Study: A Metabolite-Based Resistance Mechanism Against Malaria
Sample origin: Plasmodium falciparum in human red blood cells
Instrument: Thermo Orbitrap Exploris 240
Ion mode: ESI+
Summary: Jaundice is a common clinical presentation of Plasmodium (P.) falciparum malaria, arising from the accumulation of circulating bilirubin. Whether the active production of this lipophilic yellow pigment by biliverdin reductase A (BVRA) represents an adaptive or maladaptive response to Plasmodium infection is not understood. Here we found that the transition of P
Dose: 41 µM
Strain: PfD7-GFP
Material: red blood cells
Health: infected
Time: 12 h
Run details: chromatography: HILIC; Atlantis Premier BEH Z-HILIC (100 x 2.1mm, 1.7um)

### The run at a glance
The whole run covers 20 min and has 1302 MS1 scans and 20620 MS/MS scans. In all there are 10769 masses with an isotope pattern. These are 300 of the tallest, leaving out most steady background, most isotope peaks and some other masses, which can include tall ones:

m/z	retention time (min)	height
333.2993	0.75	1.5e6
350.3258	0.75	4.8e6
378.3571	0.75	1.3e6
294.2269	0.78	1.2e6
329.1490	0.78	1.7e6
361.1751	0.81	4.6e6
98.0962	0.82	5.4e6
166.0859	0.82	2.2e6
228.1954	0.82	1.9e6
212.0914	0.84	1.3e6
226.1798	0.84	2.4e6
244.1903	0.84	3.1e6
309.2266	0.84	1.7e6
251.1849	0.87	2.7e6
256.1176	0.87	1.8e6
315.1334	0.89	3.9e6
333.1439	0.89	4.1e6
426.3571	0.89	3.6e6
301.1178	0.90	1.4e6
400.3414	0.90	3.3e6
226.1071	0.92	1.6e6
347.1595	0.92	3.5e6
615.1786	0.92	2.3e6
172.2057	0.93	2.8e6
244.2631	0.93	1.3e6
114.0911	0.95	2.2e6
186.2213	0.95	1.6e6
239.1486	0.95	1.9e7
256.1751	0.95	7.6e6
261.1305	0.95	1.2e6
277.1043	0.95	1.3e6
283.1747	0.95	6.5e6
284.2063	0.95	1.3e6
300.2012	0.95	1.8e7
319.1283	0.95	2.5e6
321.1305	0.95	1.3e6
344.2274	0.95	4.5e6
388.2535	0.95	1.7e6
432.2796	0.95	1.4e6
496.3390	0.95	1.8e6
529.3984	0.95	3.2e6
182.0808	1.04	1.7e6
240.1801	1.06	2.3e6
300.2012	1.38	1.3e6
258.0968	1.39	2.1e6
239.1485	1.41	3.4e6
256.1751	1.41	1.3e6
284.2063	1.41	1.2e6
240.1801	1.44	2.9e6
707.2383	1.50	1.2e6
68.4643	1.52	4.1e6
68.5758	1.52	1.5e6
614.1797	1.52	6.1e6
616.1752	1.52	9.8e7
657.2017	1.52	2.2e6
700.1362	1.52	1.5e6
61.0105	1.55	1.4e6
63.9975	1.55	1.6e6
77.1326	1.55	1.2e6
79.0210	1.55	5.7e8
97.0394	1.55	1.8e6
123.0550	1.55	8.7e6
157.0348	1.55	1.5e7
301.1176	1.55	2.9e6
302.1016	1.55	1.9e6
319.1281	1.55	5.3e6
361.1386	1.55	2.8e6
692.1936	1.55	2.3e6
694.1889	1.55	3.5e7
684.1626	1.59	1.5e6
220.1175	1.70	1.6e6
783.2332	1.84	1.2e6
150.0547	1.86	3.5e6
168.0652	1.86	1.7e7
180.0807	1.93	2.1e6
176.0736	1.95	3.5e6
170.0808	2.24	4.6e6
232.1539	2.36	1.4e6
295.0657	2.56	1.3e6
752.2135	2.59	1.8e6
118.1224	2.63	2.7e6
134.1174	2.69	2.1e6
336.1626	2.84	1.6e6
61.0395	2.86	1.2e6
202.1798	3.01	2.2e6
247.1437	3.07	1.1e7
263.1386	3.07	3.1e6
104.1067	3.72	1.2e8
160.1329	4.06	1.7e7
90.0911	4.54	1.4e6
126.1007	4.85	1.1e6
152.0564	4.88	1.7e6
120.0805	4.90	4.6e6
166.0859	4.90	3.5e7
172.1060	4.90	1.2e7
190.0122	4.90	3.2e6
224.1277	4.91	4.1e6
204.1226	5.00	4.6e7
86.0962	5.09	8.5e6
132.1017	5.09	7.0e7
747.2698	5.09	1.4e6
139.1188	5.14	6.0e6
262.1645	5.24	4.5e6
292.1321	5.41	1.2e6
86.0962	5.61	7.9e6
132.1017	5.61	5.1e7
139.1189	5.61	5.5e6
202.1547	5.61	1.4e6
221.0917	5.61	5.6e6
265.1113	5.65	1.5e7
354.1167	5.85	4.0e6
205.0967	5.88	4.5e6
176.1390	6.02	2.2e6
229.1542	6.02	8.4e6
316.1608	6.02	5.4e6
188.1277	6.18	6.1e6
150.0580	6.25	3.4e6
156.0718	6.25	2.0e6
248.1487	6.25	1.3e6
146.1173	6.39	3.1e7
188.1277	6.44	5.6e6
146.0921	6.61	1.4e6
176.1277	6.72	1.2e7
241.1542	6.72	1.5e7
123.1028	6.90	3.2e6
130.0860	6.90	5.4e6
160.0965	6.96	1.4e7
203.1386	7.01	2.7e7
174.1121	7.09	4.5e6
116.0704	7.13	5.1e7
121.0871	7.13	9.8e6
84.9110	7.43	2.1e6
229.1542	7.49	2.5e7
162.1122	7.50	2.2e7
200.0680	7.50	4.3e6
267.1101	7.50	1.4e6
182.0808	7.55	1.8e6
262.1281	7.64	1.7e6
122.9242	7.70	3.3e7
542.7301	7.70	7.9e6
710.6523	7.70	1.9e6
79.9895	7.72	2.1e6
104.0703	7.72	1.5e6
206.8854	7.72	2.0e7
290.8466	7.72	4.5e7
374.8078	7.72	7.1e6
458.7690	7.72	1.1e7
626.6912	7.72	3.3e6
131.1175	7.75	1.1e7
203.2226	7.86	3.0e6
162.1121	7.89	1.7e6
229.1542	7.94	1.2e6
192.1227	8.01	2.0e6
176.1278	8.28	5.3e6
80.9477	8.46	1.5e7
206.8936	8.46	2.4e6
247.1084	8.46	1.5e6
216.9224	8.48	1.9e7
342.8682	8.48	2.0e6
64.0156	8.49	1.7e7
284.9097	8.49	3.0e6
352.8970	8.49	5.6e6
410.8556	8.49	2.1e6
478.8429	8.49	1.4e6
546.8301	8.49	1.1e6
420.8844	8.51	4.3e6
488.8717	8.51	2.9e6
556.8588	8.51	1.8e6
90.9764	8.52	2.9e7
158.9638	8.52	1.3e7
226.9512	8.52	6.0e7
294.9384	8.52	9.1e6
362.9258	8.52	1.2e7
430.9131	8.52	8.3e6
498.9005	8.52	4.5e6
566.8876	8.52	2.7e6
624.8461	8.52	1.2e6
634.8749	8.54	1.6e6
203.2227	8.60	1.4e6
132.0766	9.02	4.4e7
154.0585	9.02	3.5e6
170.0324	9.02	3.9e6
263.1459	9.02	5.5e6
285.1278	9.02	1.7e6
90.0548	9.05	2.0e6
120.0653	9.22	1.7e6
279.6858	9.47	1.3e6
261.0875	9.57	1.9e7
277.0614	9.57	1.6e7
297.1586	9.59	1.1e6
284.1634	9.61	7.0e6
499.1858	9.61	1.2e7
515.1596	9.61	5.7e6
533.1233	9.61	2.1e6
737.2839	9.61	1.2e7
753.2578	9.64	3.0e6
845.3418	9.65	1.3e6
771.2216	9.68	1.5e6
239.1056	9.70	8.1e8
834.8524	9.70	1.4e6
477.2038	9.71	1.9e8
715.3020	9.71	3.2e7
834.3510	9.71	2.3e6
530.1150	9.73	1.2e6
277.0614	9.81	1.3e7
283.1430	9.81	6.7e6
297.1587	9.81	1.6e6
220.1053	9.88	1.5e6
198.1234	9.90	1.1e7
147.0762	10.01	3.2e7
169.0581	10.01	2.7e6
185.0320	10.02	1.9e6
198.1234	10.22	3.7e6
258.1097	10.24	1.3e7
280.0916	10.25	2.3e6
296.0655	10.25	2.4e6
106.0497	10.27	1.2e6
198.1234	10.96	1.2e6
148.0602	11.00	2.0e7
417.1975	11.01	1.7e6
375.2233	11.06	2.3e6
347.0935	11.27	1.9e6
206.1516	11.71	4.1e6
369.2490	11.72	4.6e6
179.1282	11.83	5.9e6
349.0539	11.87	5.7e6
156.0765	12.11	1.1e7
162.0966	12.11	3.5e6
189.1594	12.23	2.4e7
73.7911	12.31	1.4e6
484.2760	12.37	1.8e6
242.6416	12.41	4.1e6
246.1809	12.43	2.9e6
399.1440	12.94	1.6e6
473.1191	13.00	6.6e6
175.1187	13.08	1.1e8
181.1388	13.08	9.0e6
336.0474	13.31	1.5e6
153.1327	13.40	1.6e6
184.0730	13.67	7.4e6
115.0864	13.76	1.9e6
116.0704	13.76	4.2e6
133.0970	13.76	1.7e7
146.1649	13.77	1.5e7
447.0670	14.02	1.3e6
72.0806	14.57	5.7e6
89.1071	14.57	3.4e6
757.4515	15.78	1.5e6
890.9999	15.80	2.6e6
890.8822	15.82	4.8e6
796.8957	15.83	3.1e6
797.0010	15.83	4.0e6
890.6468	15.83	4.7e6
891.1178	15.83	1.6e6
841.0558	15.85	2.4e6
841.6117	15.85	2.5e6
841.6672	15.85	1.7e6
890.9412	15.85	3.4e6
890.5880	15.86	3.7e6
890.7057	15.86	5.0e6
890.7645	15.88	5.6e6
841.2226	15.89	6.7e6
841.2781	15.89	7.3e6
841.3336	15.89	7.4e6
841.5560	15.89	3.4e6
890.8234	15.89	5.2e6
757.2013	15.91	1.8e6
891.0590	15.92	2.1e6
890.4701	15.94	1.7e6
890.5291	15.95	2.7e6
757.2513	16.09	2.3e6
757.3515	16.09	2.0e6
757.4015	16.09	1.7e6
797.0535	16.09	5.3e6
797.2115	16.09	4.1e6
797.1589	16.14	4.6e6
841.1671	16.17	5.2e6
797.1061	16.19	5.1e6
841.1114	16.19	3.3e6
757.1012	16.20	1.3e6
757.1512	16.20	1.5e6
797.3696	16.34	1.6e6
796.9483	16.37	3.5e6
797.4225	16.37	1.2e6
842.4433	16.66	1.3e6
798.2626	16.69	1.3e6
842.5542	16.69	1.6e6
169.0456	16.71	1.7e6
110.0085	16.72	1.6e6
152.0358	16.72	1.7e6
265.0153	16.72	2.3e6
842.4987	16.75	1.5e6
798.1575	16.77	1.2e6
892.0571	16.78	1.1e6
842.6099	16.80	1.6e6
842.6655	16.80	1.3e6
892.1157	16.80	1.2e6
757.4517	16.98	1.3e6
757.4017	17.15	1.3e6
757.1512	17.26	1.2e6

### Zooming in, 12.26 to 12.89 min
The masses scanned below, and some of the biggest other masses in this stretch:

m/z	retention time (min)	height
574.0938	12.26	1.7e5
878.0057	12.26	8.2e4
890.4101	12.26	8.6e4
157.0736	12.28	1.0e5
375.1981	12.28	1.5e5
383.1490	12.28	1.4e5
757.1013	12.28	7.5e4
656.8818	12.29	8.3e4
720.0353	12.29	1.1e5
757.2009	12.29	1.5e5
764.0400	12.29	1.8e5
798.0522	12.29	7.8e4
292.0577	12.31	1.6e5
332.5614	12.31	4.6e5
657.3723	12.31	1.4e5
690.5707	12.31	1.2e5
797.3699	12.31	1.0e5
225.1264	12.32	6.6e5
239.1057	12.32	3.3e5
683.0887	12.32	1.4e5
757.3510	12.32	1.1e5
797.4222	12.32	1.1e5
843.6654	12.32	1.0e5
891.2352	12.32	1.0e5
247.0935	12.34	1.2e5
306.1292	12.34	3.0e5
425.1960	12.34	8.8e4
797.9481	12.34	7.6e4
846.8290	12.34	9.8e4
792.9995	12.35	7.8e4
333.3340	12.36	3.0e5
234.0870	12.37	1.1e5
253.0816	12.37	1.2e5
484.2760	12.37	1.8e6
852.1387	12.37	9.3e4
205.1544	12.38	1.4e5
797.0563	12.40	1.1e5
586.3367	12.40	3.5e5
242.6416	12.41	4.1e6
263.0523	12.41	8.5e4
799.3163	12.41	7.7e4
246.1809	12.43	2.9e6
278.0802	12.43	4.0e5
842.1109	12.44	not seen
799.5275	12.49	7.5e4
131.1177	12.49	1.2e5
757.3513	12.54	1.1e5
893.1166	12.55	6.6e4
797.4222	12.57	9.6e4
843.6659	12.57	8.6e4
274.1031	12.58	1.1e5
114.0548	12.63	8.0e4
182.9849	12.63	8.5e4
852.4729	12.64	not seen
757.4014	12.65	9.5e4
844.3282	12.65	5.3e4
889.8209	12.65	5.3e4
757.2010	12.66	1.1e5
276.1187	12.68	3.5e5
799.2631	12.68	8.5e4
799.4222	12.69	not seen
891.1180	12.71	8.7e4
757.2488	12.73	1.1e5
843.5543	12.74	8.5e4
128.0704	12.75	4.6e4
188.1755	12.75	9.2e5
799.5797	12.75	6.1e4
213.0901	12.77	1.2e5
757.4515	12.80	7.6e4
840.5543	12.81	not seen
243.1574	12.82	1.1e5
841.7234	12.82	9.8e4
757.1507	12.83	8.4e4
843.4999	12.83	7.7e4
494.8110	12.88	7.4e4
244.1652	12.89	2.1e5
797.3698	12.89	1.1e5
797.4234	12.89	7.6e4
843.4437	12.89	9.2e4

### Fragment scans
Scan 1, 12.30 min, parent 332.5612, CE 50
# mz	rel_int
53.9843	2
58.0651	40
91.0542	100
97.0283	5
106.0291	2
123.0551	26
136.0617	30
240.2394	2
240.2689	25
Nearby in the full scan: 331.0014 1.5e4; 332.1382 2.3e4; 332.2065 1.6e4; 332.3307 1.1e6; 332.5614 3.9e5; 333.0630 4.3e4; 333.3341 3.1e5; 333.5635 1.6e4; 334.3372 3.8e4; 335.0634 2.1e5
By mass alone: 123.0551 C6H7N2O+, 97.0283 C5H5O2+, 91.0542 C7H7+, 58.0651 C3H8N+. No formula scored well. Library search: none. The spectrum may be mixed.

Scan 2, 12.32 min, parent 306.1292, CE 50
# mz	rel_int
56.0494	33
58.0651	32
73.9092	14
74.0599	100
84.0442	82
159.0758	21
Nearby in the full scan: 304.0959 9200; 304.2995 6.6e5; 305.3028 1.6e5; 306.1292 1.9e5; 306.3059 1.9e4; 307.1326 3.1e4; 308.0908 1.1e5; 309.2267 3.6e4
C11H20N3O7+; most likely C11H19N3O7 as [M+H]+. No structure assigned. (p = 0.98).
Assigned peaks:
- 56.0494: C3H6N+
- 58.0651: C3H8N+
- 74.0599: C3H8NO+
- 84.0442: C4H6NO+
- 159.0758: C6H11N2O3+

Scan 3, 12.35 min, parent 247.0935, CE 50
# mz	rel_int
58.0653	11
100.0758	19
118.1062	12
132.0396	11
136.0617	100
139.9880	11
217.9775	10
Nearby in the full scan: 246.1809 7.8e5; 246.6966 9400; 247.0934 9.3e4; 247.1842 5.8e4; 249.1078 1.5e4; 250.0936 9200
By mass alone: 136.0617 C5H6N5+, 100.0758 C5H10NO+, 58.0653 C3H8N+. Candidate ion formulas, none certain: C10H11N6O2+, score 0.70. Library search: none.

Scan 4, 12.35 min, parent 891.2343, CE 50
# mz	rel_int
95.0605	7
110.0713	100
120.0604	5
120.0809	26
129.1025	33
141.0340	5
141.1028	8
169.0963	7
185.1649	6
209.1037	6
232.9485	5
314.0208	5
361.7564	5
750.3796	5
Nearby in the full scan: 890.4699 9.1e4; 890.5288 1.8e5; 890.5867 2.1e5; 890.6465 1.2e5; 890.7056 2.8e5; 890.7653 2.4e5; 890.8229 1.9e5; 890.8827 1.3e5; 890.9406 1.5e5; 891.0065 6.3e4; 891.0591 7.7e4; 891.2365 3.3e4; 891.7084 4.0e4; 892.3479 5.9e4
By mass alone: 129.1025 C6H13N2O+, 120.0809 C8H10N+, 110.0713 C5H8N3+, 95.0605 C5H7N2+. No formula scored well. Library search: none. The spectrum may be mixed.

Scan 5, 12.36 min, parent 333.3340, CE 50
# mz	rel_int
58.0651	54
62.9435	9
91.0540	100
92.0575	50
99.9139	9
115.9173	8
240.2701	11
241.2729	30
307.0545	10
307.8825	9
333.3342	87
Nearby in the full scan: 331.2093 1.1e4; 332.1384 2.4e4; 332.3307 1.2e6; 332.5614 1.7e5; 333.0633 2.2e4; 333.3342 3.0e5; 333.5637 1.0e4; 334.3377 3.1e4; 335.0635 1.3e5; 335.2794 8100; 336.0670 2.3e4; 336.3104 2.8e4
Likely Benzyl-dimethyl-tetradecylammonium, CCCCCCCCCCCCCC[N+](C)(C)Cc1ccccc1 or a close isomer (C23H42N, [M]+). (p = 0.90) Likely class: Benzene and substituted derivatives. What was isolated is the M+1 isotope of that ion.

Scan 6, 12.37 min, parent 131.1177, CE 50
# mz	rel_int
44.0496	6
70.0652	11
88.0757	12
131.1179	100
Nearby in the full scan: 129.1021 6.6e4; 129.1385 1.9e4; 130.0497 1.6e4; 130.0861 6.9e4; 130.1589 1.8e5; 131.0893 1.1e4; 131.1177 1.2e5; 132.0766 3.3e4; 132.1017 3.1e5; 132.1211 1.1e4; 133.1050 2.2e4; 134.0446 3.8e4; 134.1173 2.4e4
Composition C6H15N2O+; not identified further. Possibly formed in the source. (p = 1.00).
Assigned peaks:
- 44.0496: C2H6N+ loss of C4H9NO
- 70.0652: C4H8N+ loss of C2H7NO
- 88.0757: C4H10NO+ loss of C2H5N
- 131.1179: precursor

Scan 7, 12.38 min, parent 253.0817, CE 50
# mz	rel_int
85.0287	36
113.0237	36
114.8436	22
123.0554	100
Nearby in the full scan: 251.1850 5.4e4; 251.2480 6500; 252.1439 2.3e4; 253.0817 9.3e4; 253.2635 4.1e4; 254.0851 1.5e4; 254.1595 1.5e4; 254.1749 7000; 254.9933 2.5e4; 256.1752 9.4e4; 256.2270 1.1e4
Composition C11H13N2O5+; not identified further. (p = 0.99).
Assigned peaks:
- 85.0287: C4H5O2+
- 113.0237: C5H5O3+
- 123.0554: C6H7N2O+

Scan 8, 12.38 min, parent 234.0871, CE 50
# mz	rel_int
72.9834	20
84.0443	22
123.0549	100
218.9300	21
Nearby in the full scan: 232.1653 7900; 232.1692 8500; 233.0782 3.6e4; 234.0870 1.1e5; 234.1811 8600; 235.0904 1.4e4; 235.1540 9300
Ion formula probably C11H12N3O3+. (p = 0.52).
Assigned peaks:
- 84.0443: C4H6NO+
- 123.0549: C6H7N2O+
Chance of each structure for C11H11N3O3 [M+H]+:
- N-(2,6-dioxopiperidin-3-yl)pyridine-2-carboxamide, O=C1CCC(NC(=O)c2ccccn2)C(=O)N1 28%
- something else 72%

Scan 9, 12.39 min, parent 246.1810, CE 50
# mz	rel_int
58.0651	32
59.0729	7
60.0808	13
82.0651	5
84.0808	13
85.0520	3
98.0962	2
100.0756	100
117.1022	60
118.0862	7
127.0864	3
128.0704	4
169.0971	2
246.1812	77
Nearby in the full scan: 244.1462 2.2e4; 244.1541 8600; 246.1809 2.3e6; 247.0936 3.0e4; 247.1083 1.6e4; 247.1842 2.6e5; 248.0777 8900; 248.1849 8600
Composition C11H24N3O3+; not identified further. (p = 1.00). Likely class: Carboxylic acids and derivatives.
Assigned peaks:
- 58.0651: C3H8N+
- 60.0808: C3H10N+
- 82.0651: C5H8N+
- 84.0808: C5H10N+
- 100.0756: C5H10NO+
- 117.1022: C5H13N2O+
- 118.0862: C5H12NO2+
- 246.1812: precursor
Chance of each structure for C11H24N3O3 [M]+:
- C[N+](C)(C)CC(=O)NCCCCC(N)C(=O)O 22%
- C[N+](C)(C)CC(=O)NC(CCCCN)C(=O)O (in silico) 12%
- something else 66%

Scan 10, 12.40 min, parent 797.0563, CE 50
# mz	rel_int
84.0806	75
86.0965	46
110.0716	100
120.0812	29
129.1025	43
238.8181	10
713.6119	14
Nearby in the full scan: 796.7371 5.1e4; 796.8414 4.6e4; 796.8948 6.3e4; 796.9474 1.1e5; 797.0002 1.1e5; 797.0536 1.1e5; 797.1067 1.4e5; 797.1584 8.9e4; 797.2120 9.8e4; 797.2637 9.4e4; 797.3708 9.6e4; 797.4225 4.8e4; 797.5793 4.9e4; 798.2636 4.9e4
By mass alone: 129.1025 C6H13N2O+, 110.0716 C5H8N3+, 86.0965 C5H12N+, 84.0806 C5H10N+. No formula scored well. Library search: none. The spectrum may be mixed.

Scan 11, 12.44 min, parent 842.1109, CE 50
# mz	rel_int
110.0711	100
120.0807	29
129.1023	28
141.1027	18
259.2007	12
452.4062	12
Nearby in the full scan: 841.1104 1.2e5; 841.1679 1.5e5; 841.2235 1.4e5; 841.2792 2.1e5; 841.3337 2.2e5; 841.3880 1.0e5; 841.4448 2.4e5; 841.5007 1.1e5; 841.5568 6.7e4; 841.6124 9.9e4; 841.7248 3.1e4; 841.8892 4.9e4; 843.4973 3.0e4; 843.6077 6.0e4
By mass alone: 129.1023 C6H13N2O+, 120.0807 C8H10N+, 110.0711 C5H8N3+. No formula scored well. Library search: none.

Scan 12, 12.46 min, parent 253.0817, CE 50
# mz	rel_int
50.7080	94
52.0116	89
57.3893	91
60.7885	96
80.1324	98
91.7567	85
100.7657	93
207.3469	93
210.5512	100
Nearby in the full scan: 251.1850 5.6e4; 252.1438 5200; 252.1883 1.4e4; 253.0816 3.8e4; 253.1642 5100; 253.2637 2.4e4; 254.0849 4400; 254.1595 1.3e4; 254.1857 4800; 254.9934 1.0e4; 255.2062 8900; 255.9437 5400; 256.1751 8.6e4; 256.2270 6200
Composition C11H13N2O5+; not identified further. A better scan would help confirm this. Much of the strong signal is not assigned to this ion.

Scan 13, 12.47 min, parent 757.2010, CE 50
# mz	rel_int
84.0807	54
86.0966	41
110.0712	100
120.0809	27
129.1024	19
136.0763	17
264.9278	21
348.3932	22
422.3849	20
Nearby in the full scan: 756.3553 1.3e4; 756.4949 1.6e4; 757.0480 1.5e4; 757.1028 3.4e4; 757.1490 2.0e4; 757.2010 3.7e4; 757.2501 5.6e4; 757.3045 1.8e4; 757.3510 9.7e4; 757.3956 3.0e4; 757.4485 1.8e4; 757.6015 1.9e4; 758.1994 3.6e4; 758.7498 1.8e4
By mass alone: 129.1024 C6H13N2O+, 120.0809 C8H10N+, 110.0712 C5H8N3+, 86.0966 C5H12N+, 84.0807 C5H10N+. No formula scored well. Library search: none. The spectrum may be mixed.

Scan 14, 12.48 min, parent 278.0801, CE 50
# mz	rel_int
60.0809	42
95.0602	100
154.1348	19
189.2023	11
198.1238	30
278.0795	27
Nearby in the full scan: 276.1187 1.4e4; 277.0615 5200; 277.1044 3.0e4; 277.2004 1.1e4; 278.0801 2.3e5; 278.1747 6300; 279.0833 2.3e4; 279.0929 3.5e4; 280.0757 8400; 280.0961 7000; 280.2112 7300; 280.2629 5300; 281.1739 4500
C9H16N3O5S+; most likely C9H16N3O5S as [M]+. No structure assigned. (p = 0.92). Likely class: Carboxylic acids and derivatives.
Assigned peaks:
- 60.0809: C3H10N+
- 95.0602: C5H7N2+
- 198.1238: C9H16N3O2+ loss of SO3
- 278.0795: precursor
Chance of each structure:
- C[N+](C)(C)C(Cc1cnc(S(=O)(=O)O)[nH]1)C(=O)[O-] as [M]+ 15%
- C[N+](C)(C)C(Cc1cn(S(=O)(=O)O)cn1)C(=O)O as [M]+ (in silico) 9%
- something else 76%

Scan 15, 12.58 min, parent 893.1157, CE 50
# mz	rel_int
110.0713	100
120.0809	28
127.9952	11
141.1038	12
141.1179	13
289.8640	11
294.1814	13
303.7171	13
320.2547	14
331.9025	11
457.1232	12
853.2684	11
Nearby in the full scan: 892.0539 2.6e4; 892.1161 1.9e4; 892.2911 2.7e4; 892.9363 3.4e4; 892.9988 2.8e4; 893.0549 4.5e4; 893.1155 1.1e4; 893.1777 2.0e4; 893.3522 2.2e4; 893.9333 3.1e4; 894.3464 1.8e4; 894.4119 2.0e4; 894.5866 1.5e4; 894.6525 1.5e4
By mass alone: 120.0809 C8H10N+, 110.0713 C5H8N3+. No formula scored well. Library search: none. The spectrum may be mixed.

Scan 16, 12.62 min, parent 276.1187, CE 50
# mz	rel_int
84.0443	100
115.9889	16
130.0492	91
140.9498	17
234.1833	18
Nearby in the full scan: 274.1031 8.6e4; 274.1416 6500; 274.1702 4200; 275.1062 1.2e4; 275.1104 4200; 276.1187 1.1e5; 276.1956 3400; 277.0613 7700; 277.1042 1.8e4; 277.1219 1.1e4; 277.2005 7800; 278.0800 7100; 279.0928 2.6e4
Composition C10H18N3O6+; not identified further. (p = 0.95). Likely class: Carboxylic acids and derivatives.
Assigned peaks:
- 84.0443: C4H6NO+
- 130.0492: C5H8NO3+

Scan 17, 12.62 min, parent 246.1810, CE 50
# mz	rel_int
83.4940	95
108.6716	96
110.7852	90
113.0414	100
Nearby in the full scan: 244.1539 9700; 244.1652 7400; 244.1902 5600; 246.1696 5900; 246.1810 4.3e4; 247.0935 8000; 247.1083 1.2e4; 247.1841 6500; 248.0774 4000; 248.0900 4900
Ion formula probably C11H24N3O3+. A better scan would help confirm this. Much of the strong signal is not assigned to this ion.

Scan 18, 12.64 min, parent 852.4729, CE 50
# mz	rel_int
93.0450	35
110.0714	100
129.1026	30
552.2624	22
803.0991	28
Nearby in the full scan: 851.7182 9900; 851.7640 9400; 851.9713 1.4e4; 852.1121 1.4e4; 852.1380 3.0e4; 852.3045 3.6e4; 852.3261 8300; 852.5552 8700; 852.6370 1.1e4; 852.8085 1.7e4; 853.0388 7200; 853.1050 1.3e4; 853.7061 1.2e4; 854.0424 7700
By mass alone: 110.0714 C5H8N3+, 93.0450 C5H5N2+. No formula scored well. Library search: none.

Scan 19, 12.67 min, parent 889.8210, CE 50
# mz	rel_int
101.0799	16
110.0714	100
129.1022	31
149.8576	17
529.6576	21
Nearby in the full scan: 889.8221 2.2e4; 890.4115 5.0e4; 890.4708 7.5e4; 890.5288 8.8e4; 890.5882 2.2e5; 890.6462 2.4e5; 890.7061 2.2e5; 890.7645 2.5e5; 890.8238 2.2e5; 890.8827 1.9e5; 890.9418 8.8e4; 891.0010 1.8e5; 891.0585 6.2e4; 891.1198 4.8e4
By mass alone: 129.1022 C6H13N2O+, 110.0714 C5H8N3+. No formula scored well. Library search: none. The spectrum may be mixed.

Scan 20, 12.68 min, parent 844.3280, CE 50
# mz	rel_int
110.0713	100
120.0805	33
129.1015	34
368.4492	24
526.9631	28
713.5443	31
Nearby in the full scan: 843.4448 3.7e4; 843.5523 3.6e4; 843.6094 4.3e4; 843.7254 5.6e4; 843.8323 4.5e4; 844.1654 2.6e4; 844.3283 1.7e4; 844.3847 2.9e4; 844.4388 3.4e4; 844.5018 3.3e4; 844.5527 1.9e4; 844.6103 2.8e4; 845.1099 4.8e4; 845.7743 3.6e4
By mass alone: 120.0805 C8H10N+, 110.0713 C5H8N3+. No formula scored well. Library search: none. The spectrum may be mixed.

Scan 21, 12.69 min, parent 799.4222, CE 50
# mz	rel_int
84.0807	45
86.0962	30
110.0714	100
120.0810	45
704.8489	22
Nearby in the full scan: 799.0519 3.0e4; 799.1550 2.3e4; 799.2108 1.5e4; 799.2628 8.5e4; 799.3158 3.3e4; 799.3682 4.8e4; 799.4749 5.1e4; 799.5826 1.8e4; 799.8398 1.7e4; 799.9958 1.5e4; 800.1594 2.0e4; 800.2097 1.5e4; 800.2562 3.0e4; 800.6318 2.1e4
By mass alone: 120.0810 C8H10N+, 110.0714 C5H8N3+, 86.0962 C5H12N+, 84.0807 C5H10N+. No formula scored well. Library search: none.

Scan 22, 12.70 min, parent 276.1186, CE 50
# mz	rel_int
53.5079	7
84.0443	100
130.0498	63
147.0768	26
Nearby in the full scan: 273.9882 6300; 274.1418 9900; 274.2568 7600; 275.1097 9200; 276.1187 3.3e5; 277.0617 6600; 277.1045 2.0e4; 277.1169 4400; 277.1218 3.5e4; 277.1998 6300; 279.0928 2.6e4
Composition C10H18N3O6+; not identified further. (p = 1.00). Likely class: Carboxylic acids and derivatives.
Assigned peaks:
- 84.0443: C4H6NO+
- 130.0498: C5H8NO3+
- 147.0768: C5H11N2O3+

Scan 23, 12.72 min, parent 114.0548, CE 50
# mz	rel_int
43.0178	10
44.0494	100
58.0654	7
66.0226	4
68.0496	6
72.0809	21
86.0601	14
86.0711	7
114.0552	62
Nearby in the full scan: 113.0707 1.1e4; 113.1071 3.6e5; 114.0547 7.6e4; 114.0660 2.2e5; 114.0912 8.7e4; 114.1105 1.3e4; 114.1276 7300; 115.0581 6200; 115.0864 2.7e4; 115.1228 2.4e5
Composition C5H8NO2+; not identified further. (p = 1.00) The spectrum may be mixed.
Assigned peaks:
- 43.0178: C2H3O+ loss of C3H5NO
- 44.0494: C2H6N+ loss of C3H2O2
- 58.0654: C3H8N+ loss of C2O2
- 68.0496: C4H6N+ loss of CH2O2
- 86.0601: C4H8NO+ loss of CO
- 114.0552: precursor
Chance of each structure:
- N-acetylalanine, CC(=O)NC(C)C(=O)O as [M+H-H2O]+ 27%
- 1-methylpyrrole-2,4-diol, Cn1cc(O)cc1O as [M+H]+ 4%
- something else 69%

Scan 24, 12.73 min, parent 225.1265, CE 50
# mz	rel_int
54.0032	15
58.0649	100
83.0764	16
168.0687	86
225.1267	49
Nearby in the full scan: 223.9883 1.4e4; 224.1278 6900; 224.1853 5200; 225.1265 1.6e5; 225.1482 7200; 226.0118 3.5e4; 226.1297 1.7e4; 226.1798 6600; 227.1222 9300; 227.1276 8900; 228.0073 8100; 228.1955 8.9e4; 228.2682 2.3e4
Composition C8H21N2O3S+; not identified further. (p = 0.93).
Assigned peaks:
- 58.0649: C3H8N+
- 168.0687: C5H14NO3S+ loss of C3H7N
- 225.1267: precursor

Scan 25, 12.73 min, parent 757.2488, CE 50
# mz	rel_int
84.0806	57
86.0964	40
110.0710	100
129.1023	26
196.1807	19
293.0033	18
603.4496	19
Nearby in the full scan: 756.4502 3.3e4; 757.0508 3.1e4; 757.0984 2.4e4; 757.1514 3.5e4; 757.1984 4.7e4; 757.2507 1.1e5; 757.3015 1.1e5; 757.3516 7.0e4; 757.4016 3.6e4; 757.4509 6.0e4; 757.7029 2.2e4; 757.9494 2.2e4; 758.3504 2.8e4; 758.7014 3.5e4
By mass alone: 129.1023 C6H13N2O+, 110.0710 C5H8N3+, 86.0964 C5H12N+, 84.0806 C5H10N+. No formula scored well. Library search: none. The spectrum may be mixed.

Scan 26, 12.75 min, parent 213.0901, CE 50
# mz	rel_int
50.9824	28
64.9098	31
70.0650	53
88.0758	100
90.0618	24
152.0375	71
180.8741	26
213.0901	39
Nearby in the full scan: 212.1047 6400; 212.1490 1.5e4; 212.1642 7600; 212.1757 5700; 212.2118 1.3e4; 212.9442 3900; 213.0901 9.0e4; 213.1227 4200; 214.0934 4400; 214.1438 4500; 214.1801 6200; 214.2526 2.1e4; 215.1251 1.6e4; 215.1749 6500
[M+H]+ of C6H16N2O4S, probably 2-[2-(2-hydroxyethylamino)ethylamino]ethanesulfonic acid, O=S(=O)(O)CCNCCNCCO. (p = 0.72). Likely class: Organic sulfonic acids and derivatives.
Assigned peaks:
- 70.0650: C4H8N+
- 88.0758: C4H10NO+ (piece *CCNCCO)
- 152.0375: C4H10NO3S+ (piece *CCNCCS(=O)(=O)O)
- 213.0901: precursor
Chance of each structure for C6H16N2O4S [M+H]+:
- 2-[2-(2-hydroxyethylamino)ethylamino]ethanesulfonic acid, O=S(=O)(O)CCNCCNCCO 72%
- something else 28%

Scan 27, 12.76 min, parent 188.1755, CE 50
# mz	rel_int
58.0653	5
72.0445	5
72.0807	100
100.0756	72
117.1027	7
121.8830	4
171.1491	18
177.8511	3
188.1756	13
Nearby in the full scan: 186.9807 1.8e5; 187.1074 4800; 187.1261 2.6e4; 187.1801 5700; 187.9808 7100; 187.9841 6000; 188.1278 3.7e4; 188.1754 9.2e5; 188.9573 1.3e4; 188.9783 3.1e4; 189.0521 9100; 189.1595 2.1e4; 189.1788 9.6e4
Putatively N1-Acetylspermidine (C9H21N3O, [M+H]+): CC(=O)NCCCNCCCCN. Compound class: Carboximidic acids and derivatives.
Assigned peaks:
- 58.0653: C3H8N+
- 72.0445: C3H6NO+
- 72.0807: C4H10N+ (piece *CCCCN)
- 100.0756: C5H10NO+ (piece *CCCNC(C)=O)
- 117.1027: C5H13N2O+ (piece *NCCCNC(C)=O)
- 171.1491: C9H19N2O+ loss of NH3
- 188.1756: precursor

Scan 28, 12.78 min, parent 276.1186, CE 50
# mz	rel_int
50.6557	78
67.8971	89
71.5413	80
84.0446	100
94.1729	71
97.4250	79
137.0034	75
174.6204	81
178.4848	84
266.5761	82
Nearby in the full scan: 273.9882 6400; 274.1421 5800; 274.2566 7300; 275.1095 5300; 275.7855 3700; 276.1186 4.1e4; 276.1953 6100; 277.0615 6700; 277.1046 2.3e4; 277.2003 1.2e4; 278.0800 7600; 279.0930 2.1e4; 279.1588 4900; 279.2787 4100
Composition C10H18N3O6+; not identified further. A better scan would help confirm this. Much of the strong signal is not assigned to this ion.

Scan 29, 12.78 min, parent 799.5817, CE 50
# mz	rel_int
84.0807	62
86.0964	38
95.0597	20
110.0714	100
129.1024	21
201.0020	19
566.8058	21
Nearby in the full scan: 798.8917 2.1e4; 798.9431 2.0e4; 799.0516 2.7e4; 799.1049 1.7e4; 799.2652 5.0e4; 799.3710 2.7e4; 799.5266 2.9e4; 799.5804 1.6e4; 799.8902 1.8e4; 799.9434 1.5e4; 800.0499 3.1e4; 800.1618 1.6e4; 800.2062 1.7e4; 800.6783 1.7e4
By mass alone: 129.1024 C6H13N2O+, 110.0714 C5H8N3+, 86.0964 C5H12N+, 84.0807 C5H10N+. No formula scored well. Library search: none. The spectrum may be mixed.

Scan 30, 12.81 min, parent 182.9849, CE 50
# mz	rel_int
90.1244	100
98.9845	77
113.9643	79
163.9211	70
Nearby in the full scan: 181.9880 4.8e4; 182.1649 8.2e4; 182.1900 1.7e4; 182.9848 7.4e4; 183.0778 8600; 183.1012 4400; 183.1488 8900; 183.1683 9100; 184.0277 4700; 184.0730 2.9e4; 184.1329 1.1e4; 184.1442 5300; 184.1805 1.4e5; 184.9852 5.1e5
Reads as inorganic or metal-containing ion. (p = 0.65)

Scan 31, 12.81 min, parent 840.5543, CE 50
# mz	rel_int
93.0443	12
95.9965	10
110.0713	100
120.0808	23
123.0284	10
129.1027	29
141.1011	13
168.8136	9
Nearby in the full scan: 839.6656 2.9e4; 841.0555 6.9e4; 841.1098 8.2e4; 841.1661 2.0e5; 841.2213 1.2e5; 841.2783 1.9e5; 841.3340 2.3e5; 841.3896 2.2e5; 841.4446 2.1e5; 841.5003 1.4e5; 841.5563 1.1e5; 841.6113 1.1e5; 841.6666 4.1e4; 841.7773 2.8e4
By mass alone: 120.0808 C8H10N+, 110.0713 C5H8N3+, 93.0443 C5H5N2+. No formula scored well. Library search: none.

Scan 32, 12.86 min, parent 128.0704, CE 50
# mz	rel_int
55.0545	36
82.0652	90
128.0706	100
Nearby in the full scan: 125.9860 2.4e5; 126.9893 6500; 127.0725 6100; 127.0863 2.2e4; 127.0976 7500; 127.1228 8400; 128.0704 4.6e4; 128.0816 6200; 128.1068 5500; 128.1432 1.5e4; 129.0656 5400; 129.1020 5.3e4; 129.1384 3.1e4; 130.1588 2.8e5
Composition C6H10NO2+; not identified further. (p = 1.00).
Assigned peaks:
- 55.0545: C4H7+ loss of C2H3NO2
- 82.0652: C5H8N+ loss of CH2O2
- 128.0706: precursor
Chance of each structure:
- O=C(O)C1=NCCCC1 as [M+H]+ 31%
- Isoguvacine, O=C(O)C1=CCNCC1 as [M+H]+ 7%
- O=C(O)C1CCC(O)CN1 as [M+H-H2O]+ 4%
- 4-Methylene-proline, C=C1CNC(C(=O)O)C1 as [M+H]+ 4%
- something else 54%

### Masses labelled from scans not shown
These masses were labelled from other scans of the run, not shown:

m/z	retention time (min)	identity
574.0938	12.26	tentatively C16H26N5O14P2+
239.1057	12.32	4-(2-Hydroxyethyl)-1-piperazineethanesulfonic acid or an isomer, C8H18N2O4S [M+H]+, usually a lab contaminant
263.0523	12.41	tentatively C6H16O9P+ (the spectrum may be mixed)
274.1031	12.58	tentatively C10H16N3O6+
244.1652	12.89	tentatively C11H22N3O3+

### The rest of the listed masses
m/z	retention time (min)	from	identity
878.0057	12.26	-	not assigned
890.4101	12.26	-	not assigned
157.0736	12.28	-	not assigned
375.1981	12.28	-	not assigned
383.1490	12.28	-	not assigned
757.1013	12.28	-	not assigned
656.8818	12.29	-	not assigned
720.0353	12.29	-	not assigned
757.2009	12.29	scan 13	not assigned
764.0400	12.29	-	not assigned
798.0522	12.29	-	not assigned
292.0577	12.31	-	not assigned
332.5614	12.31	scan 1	not assigned
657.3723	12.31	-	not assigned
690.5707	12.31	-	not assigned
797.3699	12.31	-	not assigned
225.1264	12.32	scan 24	C8H21N2O3S+
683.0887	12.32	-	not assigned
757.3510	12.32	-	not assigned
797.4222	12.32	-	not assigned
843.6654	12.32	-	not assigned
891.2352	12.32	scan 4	not assigned
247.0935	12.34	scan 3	not assigned
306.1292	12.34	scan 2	probably C11H19N3O7 [M+H]+
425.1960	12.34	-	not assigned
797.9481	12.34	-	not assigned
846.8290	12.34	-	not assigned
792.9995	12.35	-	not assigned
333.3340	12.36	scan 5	perhaps an isotope peak of C23H42N+
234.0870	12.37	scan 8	tentatively C11H12N3O3+
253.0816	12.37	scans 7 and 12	C11H13N2O5+
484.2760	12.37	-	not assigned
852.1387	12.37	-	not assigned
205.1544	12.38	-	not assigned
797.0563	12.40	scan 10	not assigned
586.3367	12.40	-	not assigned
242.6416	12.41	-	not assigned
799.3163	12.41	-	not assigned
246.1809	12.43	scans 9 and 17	C11H24N3O3+
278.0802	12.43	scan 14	probably C9H16N3O5S [M]+
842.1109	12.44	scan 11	not assigned
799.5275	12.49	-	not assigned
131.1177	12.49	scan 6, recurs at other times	C6H15N2O+ (perhaps background, or a peak's tail)
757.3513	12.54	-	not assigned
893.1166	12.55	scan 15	not assigned
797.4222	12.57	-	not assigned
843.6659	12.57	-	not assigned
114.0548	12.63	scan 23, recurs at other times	C5H8NO2+ (the spectrum may be mixed) (perhaps background, or a peak's tail)
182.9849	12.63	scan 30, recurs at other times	probably an inorganic or metal-containing ion (perhaps background, or a peak's tail)
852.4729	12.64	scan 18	not assigned
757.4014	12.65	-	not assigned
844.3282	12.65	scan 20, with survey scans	probably an isotope peak of 843.8327
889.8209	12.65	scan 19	not assigned
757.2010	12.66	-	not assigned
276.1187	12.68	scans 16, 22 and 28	C10H18N3O6+
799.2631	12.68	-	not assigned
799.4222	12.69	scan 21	not assigned
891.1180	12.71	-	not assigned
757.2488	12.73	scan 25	not assigned
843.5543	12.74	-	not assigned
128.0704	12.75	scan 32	C6H10NO2+
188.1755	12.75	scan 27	putatively N1-Acetylspermidine, C9H21N3O [M+H]+
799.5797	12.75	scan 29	not assigned
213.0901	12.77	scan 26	likely 2-[2-(2-hydroxyethylamino)ethylamino]ethanesulfonic acid, C6H16N2O4S [M+H]+, usually a lab contaminant
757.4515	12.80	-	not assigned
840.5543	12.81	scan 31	not assigned
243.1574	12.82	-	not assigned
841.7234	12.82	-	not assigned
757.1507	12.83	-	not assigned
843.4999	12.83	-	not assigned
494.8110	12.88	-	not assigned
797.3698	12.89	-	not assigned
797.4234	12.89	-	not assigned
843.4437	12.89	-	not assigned